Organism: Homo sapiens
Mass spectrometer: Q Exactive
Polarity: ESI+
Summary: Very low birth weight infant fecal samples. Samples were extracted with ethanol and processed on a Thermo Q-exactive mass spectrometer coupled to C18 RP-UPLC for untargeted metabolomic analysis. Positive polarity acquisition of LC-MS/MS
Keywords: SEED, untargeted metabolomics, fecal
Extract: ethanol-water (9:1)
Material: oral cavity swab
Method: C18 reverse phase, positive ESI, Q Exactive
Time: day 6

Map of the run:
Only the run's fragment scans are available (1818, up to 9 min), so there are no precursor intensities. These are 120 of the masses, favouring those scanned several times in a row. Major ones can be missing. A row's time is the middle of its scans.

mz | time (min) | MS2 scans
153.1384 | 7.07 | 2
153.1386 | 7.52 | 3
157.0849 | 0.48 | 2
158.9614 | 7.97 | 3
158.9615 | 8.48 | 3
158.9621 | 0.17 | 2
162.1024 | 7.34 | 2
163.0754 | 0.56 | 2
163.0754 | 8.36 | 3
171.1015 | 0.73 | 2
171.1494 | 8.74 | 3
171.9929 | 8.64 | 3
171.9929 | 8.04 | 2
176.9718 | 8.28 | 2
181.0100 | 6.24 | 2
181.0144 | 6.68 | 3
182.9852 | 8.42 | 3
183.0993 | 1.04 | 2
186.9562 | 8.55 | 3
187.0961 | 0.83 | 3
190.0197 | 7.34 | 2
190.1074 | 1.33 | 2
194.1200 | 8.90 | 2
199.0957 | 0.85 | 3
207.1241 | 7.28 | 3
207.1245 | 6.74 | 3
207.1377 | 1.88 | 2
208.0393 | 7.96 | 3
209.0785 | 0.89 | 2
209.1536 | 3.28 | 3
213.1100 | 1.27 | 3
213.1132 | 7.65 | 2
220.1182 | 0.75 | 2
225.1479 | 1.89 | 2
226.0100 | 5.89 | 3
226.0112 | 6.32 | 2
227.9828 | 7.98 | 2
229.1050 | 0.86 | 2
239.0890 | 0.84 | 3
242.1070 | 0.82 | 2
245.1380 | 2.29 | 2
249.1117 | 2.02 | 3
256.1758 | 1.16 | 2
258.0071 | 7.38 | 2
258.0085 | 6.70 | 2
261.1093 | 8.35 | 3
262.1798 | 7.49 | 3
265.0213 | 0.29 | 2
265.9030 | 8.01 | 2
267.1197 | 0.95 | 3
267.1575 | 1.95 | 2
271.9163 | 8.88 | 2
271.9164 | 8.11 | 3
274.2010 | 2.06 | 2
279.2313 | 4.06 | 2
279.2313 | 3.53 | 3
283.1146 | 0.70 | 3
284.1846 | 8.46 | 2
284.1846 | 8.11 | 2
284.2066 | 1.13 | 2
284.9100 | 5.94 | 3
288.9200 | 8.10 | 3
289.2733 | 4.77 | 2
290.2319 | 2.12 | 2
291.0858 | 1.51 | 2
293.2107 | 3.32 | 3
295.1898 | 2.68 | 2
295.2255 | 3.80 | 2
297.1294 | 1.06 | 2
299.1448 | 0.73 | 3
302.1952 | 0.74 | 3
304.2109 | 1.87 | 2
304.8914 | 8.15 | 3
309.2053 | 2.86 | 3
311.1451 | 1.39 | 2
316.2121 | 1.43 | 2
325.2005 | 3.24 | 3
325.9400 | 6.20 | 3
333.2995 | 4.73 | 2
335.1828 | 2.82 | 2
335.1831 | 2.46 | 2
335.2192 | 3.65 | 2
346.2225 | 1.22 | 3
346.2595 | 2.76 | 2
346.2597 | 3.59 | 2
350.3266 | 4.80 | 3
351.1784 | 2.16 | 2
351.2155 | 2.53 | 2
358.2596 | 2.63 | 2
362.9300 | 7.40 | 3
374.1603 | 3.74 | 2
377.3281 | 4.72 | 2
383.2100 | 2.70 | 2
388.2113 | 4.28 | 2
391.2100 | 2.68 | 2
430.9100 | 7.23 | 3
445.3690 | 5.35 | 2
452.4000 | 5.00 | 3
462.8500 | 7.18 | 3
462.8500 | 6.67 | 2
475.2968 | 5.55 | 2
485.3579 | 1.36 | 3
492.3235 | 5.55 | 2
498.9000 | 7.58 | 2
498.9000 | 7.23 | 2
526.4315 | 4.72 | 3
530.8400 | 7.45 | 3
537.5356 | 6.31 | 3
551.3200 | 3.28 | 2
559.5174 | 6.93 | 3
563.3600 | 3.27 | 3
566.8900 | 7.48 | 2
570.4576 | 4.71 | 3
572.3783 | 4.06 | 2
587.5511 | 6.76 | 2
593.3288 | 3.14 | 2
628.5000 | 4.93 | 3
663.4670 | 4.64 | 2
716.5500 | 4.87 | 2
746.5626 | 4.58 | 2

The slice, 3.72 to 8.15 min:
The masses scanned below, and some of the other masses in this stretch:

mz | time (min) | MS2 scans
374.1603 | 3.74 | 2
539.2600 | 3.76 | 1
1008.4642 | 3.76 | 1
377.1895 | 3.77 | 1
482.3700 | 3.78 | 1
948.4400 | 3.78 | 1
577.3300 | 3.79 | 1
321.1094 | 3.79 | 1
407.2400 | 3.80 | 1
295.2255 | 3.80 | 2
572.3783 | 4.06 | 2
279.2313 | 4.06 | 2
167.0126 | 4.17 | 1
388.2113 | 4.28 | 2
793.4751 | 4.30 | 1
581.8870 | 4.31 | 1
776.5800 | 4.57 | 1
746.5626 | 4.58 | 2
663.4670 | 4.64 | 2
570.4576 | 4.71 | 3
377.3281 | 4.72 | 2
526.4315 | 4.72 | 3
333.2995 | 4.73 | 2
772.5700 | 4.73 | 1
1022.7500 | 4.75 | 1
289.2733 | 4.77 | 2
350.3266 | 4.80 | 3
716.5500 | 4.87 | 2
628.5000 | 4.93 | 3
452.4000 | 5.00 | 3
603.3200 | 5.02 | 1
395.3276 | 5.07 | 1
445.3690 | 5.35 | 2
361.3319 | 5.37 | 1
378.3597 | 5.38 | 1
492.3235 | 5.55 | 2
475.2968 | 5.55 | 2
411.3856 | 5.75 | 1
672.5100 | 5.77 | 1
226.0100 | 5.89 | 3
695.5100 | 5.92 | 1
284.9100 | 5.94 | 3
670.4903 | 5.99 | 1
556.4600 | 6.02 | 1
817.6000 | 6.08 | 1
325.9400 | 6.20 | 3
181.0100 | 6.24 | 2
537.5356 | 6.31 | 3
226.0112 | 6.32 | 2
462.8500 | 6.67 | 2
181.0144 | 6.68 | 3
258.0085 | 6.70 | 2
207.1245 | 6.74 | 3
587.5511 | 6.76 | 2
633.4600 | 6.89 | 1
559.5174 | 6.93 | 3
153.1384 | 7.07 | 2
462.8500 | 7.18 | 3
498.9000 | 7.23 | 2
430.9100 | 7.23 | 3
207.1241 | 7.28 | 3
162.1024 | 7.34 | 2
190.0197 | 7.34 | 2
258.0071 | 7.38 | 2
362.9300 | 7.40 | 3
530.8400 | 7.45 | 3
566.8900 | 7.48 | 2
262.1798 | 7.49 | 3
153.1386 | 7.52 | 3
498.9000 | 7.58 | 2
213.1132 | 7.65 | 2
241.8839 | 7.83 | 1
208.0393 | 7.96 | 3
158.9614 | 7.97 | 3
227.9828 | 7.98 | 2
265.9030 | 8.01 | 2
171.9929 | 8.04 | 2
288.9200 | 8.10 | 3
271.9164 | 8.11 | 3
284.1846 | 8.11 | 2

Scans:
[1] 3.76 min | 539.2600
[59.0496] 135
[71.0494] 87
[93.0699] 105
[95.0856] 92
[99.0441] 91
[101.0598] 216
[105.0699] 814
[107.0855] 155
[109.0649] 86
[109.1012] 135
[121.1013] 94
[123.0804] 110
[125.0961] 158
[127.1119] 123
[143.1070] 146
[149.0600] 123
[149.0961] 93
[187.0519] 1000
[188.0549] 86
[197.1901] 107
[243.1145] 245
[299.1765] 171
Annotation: Small ions: 121.1013 C9H13+, 109.1012 C8H13+, 107.0855 C8H11+, 105.0699 C8H9+, 95.0856 C7H11+, 93.0699 C7H9+, 59.0496 C3H7O+. Ranked ion formulas (unconfirmed): C24H44O11P+, score 0.13.

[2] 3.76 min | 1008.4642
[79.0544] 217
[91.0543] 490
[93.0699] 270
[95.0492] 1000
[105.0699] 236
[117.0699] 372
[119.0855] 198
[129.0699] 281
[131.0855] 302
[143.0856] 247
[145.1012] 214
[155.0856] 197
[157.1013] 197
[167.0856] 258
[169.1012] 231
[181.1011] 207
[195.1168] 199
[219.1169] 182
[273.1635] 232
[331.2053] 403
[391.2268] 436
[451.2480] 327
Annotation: Small ions: 169.1012 C13H13+, 157.1013 C12H13+, 155.0856 C12H11+, 145.1012 C11H13+, 143.0856 C11H11+, 131.0855 C10H11+, 129.0699 C10H9+, 119.0855 C9H11+, 117.0699 C9H9+, 105.0699 C8H9+, 93.0699 C7H9+, 91.0543 C7H7+, 79.0544 C6H7+. Often a marker: 91.0543 (benzyl or tropylium); isomers are possible.

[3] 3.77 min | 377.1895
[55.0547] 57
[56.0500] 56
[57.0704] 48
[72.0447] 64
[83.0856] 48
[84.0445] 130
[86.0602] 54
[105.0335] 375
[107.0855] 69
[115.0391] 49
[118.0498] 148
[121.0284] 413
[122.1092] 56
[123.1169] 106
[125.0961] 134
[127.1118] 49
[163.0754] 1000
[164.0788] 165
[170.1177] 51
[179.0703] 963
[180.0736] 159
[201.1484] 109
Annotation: Small ions: 123.1169 C9H15+, 118.0498 C4H8NO3+, 107.0855 C8H11+, 86.0602 C4H8NO+, 84.0445 C4H6NO+, 72.0447 C3H6NO+, 56.0500 C3H6N+, 55.0547 C4H7+.

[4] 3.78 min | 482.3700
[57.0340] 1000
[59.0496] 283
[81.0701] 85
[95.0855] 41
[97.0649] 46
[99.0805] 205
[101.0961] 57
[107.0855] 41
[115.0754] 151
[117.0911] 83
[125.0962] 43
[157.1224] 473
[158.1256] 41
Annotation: Likely formula C24H48O8 ([M+NH4]+, ion C24H52NO8+). (p = 0.86).
Chance of each structure for C24H48O8 [M+NH4]+: 10% C=CCOCC(C)OCC(C)OCC(C)OCC(C)OCC(C)OCC(C)OCC(C)O (in silico) | 8% 1,5,9,13,17,21,25,29-octaoxacyclodotriacontane, C1COCCCOCCCOCCCOCCCOCCCOCCCOCCCOC1 | 82% other
Peak formulas, by exact mass: 57.0340: C3H5O+ | 59.0496: C3H7O+ | 81.0701: C6H9+ | 95.0855: C7H11+ | 97.0649: C6H9O+ | 99.0805: C6H11O+ | 101.0961: C6H13O+ | 107.0855: C8H11+ | 115.0754: C6H11O2+ | 117.0911: C6H13O2+ | 125.0962: C8H13O+ | 157.1224: C9H17O2+

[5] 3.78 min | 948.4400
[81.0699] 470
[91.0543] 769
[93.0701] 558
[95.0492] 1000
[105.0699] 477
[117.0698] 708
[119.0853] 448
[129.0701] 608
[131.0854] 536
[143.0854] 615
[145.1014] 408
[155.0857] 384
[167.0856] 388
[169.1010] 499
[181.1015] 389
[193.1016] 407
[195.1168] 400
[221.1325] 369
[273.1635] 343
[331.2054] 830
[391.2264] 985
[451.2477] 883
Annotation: Small ions: 169.1010 C13H13+, 155.0857 C12H11+, 145.1014 C11H13+, 143.0854 C11H11+, 131.0854 C10H11+, 129.0701 C10H9+, 119.0853 C9H11+, 117.0698 C9H9+, 105.0699 C8H9+, 93.0701 C7H9+, 91.0543 C7H7+, 81.0699 C6H9+. Often a marker: 91.0543 (benzyl or tropylium); isomers are possible.

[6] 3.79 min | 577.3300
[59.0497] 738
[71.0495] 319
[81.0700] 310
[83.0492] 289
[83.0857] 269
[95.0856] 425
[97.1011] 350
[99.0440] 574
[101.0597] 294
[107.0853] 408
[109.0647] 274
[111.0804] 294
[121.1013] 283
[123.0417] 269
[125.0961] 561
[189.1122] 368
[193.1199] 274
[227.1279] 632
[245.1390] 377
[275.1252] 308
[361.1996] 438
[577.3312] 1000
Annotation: Best ion formula, uncertain: C30H50NaO9+. This ion alone may not settle the call. (p = 0.51).
Peak formulas, by exact mass: 59.0497: C3H7O+ | 71.0495: C4H7O+ | 81.0700: C6H9+ | 83.0492: C5H7O+ | 83.0857: C6H11+ | 95.0856: C7H11+ | 97.1011: C7H13+ | 99.0440: C5H7O2+ | 101.0597: C5H9O2+ | 107.0853: C8H11+ | 109.0647: C7H9O+ | 111.0804: C7H11O+ | 121.1013: C9H13+ | 123.0417: C5H8NaO2+ | 125.0961: C8H13O+ | 189.1122: C9H17O4+ | 193.1199: C10H18NaO2+ | 227.1279: C12H19O4+ | 245.1390: C12H21O5+ | 275.1252: C14H20NaO4+ | 577.3312: C30H50NaO9+ (precursor)

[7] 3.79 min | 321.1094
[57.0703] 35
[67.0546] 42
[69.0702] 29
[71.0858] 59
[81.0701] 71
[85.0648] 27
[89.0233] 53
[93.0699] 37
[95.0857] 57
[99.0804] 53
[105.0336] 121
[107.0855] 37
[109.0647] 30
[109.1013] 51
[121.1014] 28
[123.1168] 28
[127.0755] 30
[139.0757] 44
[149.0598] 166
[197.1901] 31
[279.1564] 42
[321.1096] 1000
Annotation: Best ion formula, uncertain: C15H22KO5+. (p = 0.81).
Peak formulas, by exact mass: 57.0703: C4H9+ | 67.0546: C5H7+ | 69.0702: C5H9+ | 71.0858: C5H11+ | 81.0701: C6H9+ | 85.0648: C5H9O+ | 89.0233: C3H5O3+ | 93.0699: C7H9+ | 95.0857: C7H11+ | 99.0804: C6H11O+ | 105.0336: C7H5O+ | 107.0855: C8H11+ | 109.0647: C7H9O+ | 109.1013: C8H13+ | 121.1014: C9H13+ | 123.1168: C9H15+ loss of C6H7KO5 | 127.0755: C7H11O2+ loss of C8H11KO3 | 139.0757: C8H11O2+ loss of C7H11KO3 | 149.0598: C9H9O2+ loss of C6H13KO3 | 321.1096: C15H22KO5+ (precursor)

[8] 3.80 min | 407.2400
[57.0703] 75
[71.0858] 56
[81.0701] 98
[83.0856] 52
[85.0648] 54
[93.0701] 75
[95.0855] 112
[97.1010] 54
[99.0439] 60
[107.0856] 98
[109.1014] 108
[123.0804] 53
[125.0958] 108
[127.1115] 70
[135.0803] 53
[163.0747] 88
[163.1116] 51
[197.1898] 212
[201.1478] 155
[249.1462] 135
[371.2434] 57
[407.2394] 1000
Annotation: Likely formula C21H36O6 ([M+Na]+, ion C21H36NaO6+). This ion alone may not settle the call. (p = 0.71).
Peak formulas, by exact mass: 57.0703: C4H9+ | 71.0858: C5H11+ | 81.0701: C6H9+ | 83.0856: C6H11+ | 85.0648: C5H9O+ | 93.0701: C7H9+ | 95.0855: C7H11+ | 97.1010: C7H13+ | 99.0439: C5H7O2+ | 107.0856: C8H11+ | 109.1014: C8H13+ | 123.0804: C8H11O+ | 125.0958: C8H13O+ | 127.1115: C8H15O+ | 135.0803: C9H11O+ | 163.0747: C10H11O2+ | 163.1116: C11H15O+ | 197.1898: C13H25O+ | 201.1478: C11H21O3+ | 249.1462: C13H22NaO3+ loss of C8H14O3 | 407.2394: C21H36NaO6+ (precursor)

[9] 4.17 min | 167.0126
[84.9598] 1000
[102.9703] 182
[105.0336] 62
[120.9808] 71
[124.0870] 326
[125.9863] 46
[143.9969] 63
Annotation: Reads as calcium adduct ion (CaC5H7N2O2+). (p = 0.89)

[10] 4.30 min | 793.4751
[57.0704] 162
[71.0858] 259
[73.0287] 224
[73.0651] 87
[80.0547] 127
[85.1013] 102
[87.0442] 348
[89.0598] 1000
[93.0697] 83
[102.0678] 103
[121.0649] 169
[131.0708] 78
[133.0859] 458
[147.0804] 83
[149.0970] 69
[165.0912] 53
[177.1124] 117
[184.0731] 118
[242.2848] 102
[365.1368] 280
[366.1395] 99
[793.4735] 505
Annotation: Small ions: 149.0970 C10H13O+, 93.0697 C7H9+, 89.0598 C4H9O2+, 87.0442 C4H7O2+, 85.1013 C6H13+, 73.0287 C3H5O2+, 71.0858 C5H11+, 57.0704 C4H9+. Often a marker: 89.0598 (polyethylene glycol unit); isomers are possible.

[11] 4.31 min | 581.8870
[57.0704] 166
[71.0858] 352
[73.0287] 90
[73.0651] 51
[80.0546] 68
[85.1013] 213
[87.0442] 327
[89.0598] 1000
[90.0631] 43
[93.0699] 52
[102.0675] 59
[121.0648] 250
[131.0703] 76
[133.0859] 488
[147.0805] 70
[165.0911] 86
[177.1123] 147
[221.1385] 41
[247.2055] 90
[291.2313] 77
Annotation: Small ions: 93.0699 C7H9+, 89.0598 C4H9O2+, 87.0442 C4H7O2+, 85.1013 C6H13+, 73.0287 C3H5O2+, 71.0858 C5H11+, 57.0704 C4H9+. Often a marker: 89.0598 (polyethylene glycol unit); isomers are possible.

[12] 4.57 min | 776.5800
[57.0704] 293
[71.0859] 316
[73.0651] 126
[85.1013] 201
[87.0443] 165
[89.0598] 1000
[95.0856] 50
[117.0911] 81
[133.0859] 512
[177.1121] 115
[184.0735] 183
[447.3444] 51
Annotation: Likely formula C38H78O14 ([M+NH4]+, ion C38H82NO14+). (p = 0.84).
Peak formulas, by exact mass: 57.0704: C4H9+ | 71.0859: C5H11+ | 73.0651: C4H9O+ | 85.1013: C6H13+ | 87.0443: C4H7O2+ | 89.0598: C4H9O2+ | 95.0856: C7H11+ | 117.0911: C6H13O2+ | 133.0859: C6H13O3+ | 177.1121: C8H17O4+

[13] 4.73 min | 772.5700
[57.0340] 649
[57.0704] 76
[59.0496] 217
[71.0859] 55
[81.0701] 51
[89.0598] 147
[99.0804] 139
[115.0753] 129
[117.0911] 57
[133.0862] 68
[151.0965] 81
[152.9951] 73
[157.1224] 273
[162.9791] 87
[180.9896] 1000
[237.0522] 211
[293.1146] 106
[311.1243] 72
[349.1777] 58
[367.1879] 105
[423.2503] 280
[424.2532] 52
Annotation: Small ions: 89.0598 C4H9O2+, 81.0701 C6H9+, 71.0859 C5H11+, 59.0496 C3H7O+, 57.0704 C4H9+, 57.0340 C3H5O+.

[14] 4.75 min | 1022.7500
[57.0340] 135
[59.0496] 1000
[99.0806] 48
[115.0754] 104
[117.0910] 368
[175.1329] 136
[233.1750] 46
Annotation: [M+NH4]+ of C51H104O18; best candidate, uncertain: CC(O)COC(C)COC(C)COC(C)COC(C)COC(C)COC(C)COC(C)COC(C)COC(C)COC(C)COC(C)COC(C)COC(C)COC(C)COC(C)COC(C)CO. (p = 0.68).
Chance of each structure for C51H104O18 [M+NH4]+: 68% CC(O)COC(C)COC(C)COC(C)COC(C)COC(C)COC(C)COC(C)COC(C)COC(C)COC(C)COC(C)COC(C)COC(C)COC(C)COC(C)COC(C)CO | 32% other
Peak formulas, by exact mass: 57.0340: C3H5O+ | 59.0496: C3H7O+ | 99.0806: C6H11O+ | 115.0754: C6H11O2+ | 117.0910: C6H13O2+ | 175.1329: C9H19O3+ | 233.1750: C12H25O4+

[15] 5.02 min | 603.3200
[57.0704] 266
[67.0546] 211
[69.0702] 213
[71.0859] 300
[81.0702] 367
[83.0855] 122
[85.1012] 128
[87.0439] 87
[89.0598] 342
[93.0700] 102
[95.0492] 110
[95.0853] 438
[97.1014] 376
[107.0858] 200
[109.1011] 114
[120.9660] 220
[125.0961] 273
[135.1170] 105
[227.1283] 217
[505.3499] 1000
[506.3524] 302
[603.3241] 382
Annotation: Small ions: 135.1170 C10H15+, 109.1011 C8H13+, 107.0858 C8H11+, 97.1014 C7H13+, 95.0853 C7H11+, 93.0700 C7H9+, 89.0598 C4H9O2+, 87.0439 C4H7O2+, 85.1012 C6H13+, 83.0855 C6H11+, 81.0702 C6H9+, 71.0859 C5H11+, 69.0702 C5H9+, 67.0546 C5H7+, 57.0704 C4H9+. Often a marker: 89.0598 (polyethylene glycol unit); isomers are possible.

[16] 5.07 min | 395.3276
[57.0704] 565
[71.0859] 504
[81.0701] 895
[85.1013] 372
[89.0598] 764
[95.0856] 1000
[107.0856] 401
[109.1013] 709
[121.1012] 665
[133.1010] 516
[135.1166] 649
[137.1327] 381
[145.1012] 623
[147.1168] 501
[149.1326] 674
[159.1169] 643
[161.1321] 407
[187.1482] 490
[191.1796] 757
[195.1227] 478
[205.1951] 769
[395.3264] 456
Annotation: Small ions: 161.1321 C12H17+, 159.1169 C12H15+, 149.1326 C11H17+, 147.1168 C11H15+, 145.1012 C11H13+, 137.1327 C10H17+, 135.1166 C10H15+, 133.1010 C10H13+, 121.1012 C9H13+, 109.1013 C8H13+, 107.0856 C8H11+, 95.0856 C7H11+, 89.0598 C4H9O2+, 85.1013 C6H13+, 81.0701 C6H9+, 71.0859 C5H11+, 57.0704 C4H9+. Often a marker: 89.0598 (polyethylene glycol unit); isomers are possible.

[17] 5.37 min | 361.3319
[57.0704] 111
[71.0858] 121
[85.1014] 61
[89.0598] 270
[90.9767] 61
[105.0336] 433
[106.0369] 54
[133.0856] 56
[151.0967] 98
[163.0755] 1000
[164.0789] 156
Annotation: Composition C21H45O4+; not identified further. This ion alone may not settle the call.

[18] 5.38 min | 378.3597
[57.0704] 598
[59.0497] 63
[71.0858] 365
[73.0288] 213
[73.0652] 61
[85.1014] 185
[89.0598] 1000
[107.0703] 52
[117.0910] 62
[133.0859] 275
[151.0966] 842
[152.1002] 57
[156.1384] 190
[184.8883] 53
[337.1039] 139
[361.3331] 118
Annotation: Tentatively 2-[2-(2-pentadecoxyethoxy)ethoxy]ethanol, CCCCCCCCCCCCCCCOCCOCCOCCO or a related isomer (C21H44O4, [M+NH4]+). (p = 0.69). Class: Organooxygen compounds.
Peak formulas, by exact mass: 57.0704: C4H9+ | 59.0497: C3H7O+ | 71.0858: C5H11+ | 73.0288: C3H5O2+ | 73.0652: C4H9O+ | 85.1014: C6H13+ | 107.0703: C4H11O3+ | 117.0910: C6H13O2+ | 151.0966: C6H15O4+ | 156.1384: C9H18NO+ | 361.3331: C21H45O4+ loss of NH3

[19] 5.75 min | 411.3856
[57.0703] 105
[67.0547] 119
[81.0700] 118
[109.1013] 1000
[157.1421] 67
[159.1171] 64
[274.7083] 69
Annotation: Likely formula C26H50O3 ([M+H]+, ion C26H51O3+). (p = 0.89).
Peak formulas, by exact mass: 57.0703: C4H9+ | 67.0547: C5H7+ | 81.0700: C6H9+ | 109.1013: C8H13+ | 159.1171: C12H15+

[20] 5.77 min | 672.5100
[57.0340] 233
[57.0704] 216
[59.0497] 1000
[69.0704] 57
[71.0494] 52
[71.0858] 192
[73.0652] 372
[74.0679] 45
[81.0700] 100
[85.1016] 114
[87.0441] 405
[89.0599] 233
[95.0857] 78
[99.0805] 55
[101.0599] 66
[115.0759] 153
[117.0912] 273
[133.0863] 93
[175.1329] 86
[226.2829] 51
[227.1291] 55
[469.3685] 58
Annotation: Best ion formula, uncertain: C37H70NO9+.
Peak formulas, by exact mass: 57.0340: C3H5O+ | 57.0704: C4H9+ | 59.0497: C3H7O+ | 69.0704: C5H9+ | 71.0494: C4H7O+ | 71.0858: C5H11+ | 73.0652: C4H9O+ | 81.0700: C6H9+ | 85.1016: C6H13+ | 87.0441: C4H7O2+ | 95.0857: C7H11+ | 99.0805: C6H11O+ | 101.0599: C5H9O2+ | 115.0759: C6H11O2+ | 117.0912: C6H13O2+ | 175.1329: C9H19O3+ | 227.1291: C12H19O4+

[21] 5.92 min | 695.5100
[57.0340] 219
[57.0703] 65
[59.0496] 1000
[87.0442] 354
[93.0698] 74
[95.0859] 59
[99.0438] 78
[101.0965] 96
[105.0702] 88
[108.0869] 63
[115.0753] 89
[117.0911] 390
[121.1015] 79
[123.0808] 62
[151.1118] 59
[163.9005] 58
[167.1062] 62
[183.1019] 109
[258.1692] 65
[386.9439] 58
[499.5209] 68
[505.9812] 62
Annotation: Ranked ion formulas (unconfirmed): C40H71O9+, score 0.60. If right, neutral C40H70O9, [M+H]+. Under C40H71O9+: assigned product ions: 499.5209 C36H67+, 183.1019 C10H15O3+, 167.1062 C10H15O2+, 151.1118 C10H15O+, 123.0808 C8H11O+, 121.1015 C9H13+, 117.0911 C6H13O2+, 115.0753 C6H11O2+, 105.0702 C8H9+, 101.0965 C6H13O+, 99.0438 C5H7O2+, 95.0859 C7H11+, 93.0698 C7H9+, 87.0442 C4H7O2+, 59.0496 C3H7O+, 57.0703 C4H9+, 57.0340 C3H5O+.

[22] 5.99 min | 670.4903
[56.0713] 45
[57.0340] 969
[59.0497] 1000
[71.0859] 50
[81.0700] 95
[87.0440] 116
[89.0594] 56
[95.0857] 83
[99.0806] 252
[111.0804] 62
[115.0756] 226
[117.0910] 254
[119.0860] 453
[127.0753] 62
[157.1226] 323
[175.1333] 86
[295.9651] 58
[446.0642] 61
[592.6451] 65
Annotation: Small ions: 119.0860 C9H11+, 95.0857 C7H11+, 89.0594 C4H9O2+, 87.0440 C4H7O2+, 81.0700 C6H9+, 71.0859 C5H11+, 59.0497 C3H7O+, 57.0340 C3H5O+. Ranked ion formulas (unconfirmed): C37H68NO9+, score 0.34.

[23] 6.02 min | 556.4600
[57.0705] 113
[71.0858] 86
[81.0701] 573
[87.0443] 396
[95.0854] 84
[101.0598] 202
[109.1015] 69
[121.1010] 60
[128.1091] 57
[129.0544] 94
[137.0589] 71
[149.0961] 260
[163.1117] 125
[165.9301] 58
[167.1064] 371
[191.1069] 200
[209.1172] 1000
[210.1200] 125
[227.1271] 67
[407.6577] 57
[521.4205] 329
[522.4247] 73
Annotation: Best ion formula, uncertain: C32H62NO6+. A better scan would help confirm this. (p = 0.73).
Peak formulas, by exact mass: 57.0705: C4H9+ | 71.0858: C5H11+ | 81.0701: C6H9+ | 87.0443: C4H7O2+ | 95.0854: C7H11+ | 101.0598: C5H9O2+ | 109.1015: C8H13+ | 121.1010: C9H13+ | 129.0544: C6H9O3+ | 137.0589: C8H9O2+ | 149.0961: C10H13O+ | 163.1117: C11H15O+ | 167.1064: C10H15O2+ | 191.1069: C12H15O2+ | 209.1172: C12H17O3+ | 227.1271: C12H19O4+ | 521.4205: C32H57O5+ loss of H2O + NH3

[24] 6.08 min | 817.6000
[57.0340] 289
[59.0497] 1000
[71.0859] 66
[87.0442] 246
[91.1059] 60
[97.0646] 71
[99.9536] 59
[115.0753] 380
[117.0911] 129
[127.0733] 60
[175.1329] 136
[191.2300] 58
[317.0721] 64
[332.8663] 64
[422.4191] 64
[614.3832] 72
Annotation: Small ions: 87.0442 C4H7O2+, 71.0859 C5H11+, 59.0497 C3H7O+, 57.0340 C3H5O+.

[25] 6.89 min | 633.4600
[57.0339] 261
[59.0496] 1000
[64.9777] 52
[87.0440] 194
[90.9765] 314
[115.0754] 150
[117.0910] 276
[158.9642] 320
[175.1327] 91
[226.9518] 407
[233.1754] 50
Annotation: Small ions: 87.0440 C4H7O2+, 59.0496 C3H7O+, 57.0339 C3H5O+.

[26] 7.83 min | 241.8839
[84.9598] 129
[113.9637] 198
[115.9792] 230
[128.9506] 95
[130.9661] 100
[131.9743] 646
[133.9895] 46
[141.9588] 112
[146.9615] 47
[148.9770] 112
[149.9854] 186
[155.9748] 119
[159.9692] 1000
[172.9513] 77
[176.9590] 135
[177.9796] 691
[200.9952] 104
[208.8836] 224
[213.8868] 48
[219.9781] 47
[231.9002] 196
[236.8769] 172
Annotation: Reads as inorganic or metal-containing ion. (p = 0.80)

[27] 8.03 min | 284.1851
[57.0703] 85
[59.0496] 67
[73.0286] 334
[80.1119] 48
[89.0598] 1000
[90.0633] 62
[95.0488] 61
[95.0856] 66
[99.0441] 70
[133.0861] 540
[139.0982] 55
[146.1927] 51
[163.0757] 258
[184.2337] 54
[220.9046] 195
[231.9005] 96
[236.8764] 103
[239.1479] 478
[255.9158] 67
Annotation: Best ion formula, uncertain: C15H26NO4+. A better scan would help confirm this. (p = 0.83).
Chance of each structure for C15H22O4 [M+NH4]+: 11% 4,8-Dihydroxyeudesm-7(11)-en-12,8-olide, CC1=C2CC3C(C)(O)CCCC3(C)CC2(O)OC1=O | 89% other
Peak formulas, by exact mass: 57.0703: C4H9+ | 59.0496: C3H7O+ | 73.0286: C3H5O2+ | 95.0488: C6H7O+ loss of C9H19NO3 | 95.0856: C7H11+ loss of C8H15NO4 | 99.0441: C5H7O2+ loss of C10H19NO2

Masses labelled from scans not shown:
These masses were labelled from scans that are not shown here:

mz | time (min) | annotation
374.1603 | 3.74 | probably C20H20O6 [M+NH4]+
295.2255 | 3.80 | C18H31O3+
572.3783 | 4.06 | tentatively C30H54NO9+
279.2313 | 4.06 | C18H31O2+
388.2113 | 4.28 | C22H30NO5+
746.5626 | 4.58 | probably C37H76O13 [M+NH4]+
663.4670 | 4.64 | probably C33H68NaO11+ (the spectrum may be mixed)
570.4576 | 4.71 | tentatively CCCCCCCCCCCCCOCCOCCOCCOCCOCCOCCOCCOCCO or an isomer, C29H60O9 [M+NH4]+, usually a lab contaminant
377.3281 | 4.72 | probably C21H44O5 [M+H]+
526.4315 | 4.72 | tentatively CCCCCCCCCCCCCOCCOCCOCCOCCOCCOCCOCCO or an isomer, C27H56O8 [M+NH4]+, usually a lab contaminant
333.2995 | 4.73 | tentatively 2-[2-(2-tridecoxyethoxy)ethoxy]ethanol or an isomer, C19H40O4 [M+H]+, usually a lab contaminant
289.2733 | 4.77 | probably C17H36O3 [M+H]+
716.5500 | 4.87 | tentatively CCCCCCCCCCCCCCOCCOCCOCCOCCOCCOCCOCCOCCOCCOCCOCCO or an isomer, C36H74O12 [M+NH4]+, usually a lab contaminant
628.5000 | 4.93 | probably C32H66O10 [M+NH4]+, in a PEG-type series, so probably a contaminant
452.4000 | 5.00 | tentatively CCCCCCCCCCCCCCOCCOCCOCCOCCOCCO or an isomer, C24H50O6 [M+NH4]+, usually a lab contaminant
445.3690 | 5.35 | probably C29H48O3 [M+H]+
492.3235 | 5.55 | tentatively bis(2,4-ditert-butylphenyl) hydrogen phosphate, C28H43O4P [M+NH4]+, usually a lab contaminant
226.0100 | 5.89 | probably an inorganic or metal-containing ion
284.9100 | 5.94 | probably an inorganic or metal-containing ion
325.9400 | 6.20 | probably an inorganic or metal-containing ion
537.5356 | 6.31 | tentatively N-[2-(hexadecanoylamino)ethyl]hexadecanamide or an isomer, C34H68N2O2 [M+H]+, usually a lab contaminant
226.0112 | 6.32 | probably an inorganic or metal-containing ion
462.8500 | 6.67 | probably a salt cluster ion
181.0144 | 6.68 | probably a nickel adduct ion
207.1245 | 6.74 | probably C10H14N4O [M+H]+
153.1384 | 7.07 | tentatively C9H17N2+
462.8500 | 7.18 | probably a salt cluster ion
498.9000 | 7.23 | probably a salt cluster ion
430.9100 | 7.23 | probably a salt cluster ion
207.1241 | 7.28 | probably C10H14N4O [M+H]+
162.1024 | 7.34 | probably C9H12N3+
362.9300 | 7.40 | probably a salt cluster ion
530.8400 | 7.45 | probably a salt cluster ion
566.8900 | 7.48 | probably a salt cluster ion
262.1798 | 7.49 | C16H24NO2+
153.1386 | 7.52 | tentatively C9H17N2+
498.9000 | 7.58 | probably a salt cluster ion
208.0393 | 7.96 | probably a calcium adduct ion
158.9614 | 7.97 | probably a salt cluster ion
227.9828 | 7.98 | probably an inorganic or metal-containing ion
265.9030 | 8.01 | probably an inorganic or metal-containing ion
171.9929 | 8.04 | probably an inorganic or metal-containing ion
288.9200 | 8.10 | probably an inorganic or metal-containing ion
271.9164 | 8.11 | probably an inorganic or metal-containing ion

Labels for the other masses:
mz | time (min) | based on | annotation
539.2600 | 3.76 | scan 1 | not assigned
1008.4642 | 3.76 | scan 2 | not assigned
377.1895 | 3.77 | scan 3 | not assigned
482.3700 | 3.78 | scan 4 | probably C24H48O8 [M+NH4]+
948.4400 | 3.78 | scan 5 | not assigned
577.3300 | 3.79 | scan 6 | tentatively C30H50NaO9+
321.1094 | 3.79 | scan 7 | tentatively C15H22KO5+
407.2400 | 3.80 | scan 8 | probably C21H36O6 [M+Na]+
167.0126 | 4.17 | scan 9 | probably a calcium adduct ion
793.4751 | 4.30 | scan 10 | not assigned
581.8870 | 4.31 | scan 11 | not assigned
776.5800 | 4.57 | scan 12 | probably C38H78O14 [M+NH4]+
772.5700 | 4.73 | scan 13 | not assigned
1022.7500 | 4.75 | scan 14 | tentatively CC(O)COC(C)COC(C)COC(C)COC(C)COC(C)COC(C)COC(C)COC(C)COC(C)COC(C)COC(C)COC(C)COC(C)COC(C)COC(C)COC(C)CO, C51H104O18 [M+NH4]+, usually a lab contaminant
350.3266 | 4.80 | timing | probably [M+NH4]+ of the molecule that gives 333.2995 (tentatively 2-[2-(2-tridecoxyethoxy)ethoxy]ethanol or an isomer), usually a lab contaminant
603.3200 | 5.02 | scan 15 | not assigned
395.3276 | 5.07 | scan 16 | not assigned
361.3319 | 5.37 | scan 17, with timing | probably [M+H]+ of the molecule that gives 378.3597 (tentatively 2-[2-(2-pentadecoxyethoxy)ethoxy]ethanol or an isomer), usually a lab contaminant
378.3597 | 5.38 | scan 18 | tentatively 2-[2-(2-pentadecoxyethoxy)ethoxy]ethanol or an isomer, C21H44O4 [M+NH4]+, usually a lab contaminant
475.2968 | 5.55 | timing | probably [M+H]+ of the molecule that gives 492.3235 (C28H43O4P), usually a lab contaminant
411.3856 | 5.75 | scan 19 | probably C26H50O3 [M+H]+
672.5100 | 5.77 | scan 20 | tentatively C37H70NO9+
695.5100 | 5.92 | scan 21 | not assigned
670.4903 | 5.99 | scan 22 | not assigned
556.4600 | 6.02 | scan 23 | tentatively C32H62NO6+
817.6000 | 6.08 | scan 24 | not assigned
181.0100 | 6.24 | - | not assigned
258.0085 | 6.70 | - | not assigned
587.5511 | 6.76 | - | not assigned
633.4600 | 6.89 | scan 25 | not assigned
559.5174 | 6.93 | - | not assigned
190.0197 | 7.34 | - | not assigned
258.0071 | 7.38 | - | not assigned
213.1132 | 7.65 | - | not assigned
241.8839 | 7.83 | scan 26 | probably an inorganic or metal-containing ion
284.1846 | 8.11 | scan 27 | tentatively C15H26NO4+

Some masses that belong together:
- At 4.73 min, 2 masses probably come from one molecule, tentatively 2-[2-(2-tridecoxyethoxy)ethoxy]ethanol or an isomer (C19H40O4), usually a lab contaminant: 333.2995 [M+H]+ and 350.3266 [M+NH4]+.
- At 5.38 min, 2 masses probably come from one molecule, tentatively 2-[2-(2-pentadecoxyethoxy)ethoxy]ethanol or an isomer (C21H44O4), usually a lab contaminant: 378.3597 [M+NH4]+ and 361.3319 [M+H]+.
- At 5.55 min, 2 masses probably come from one molecule, tentatively bis(2,4-ditert-butylphenyl) hydrogen phosphate (C28H43O4P), usually a lab contaminant: 492.3235 [M+NH4]+ and 475.2968 [M+H]+.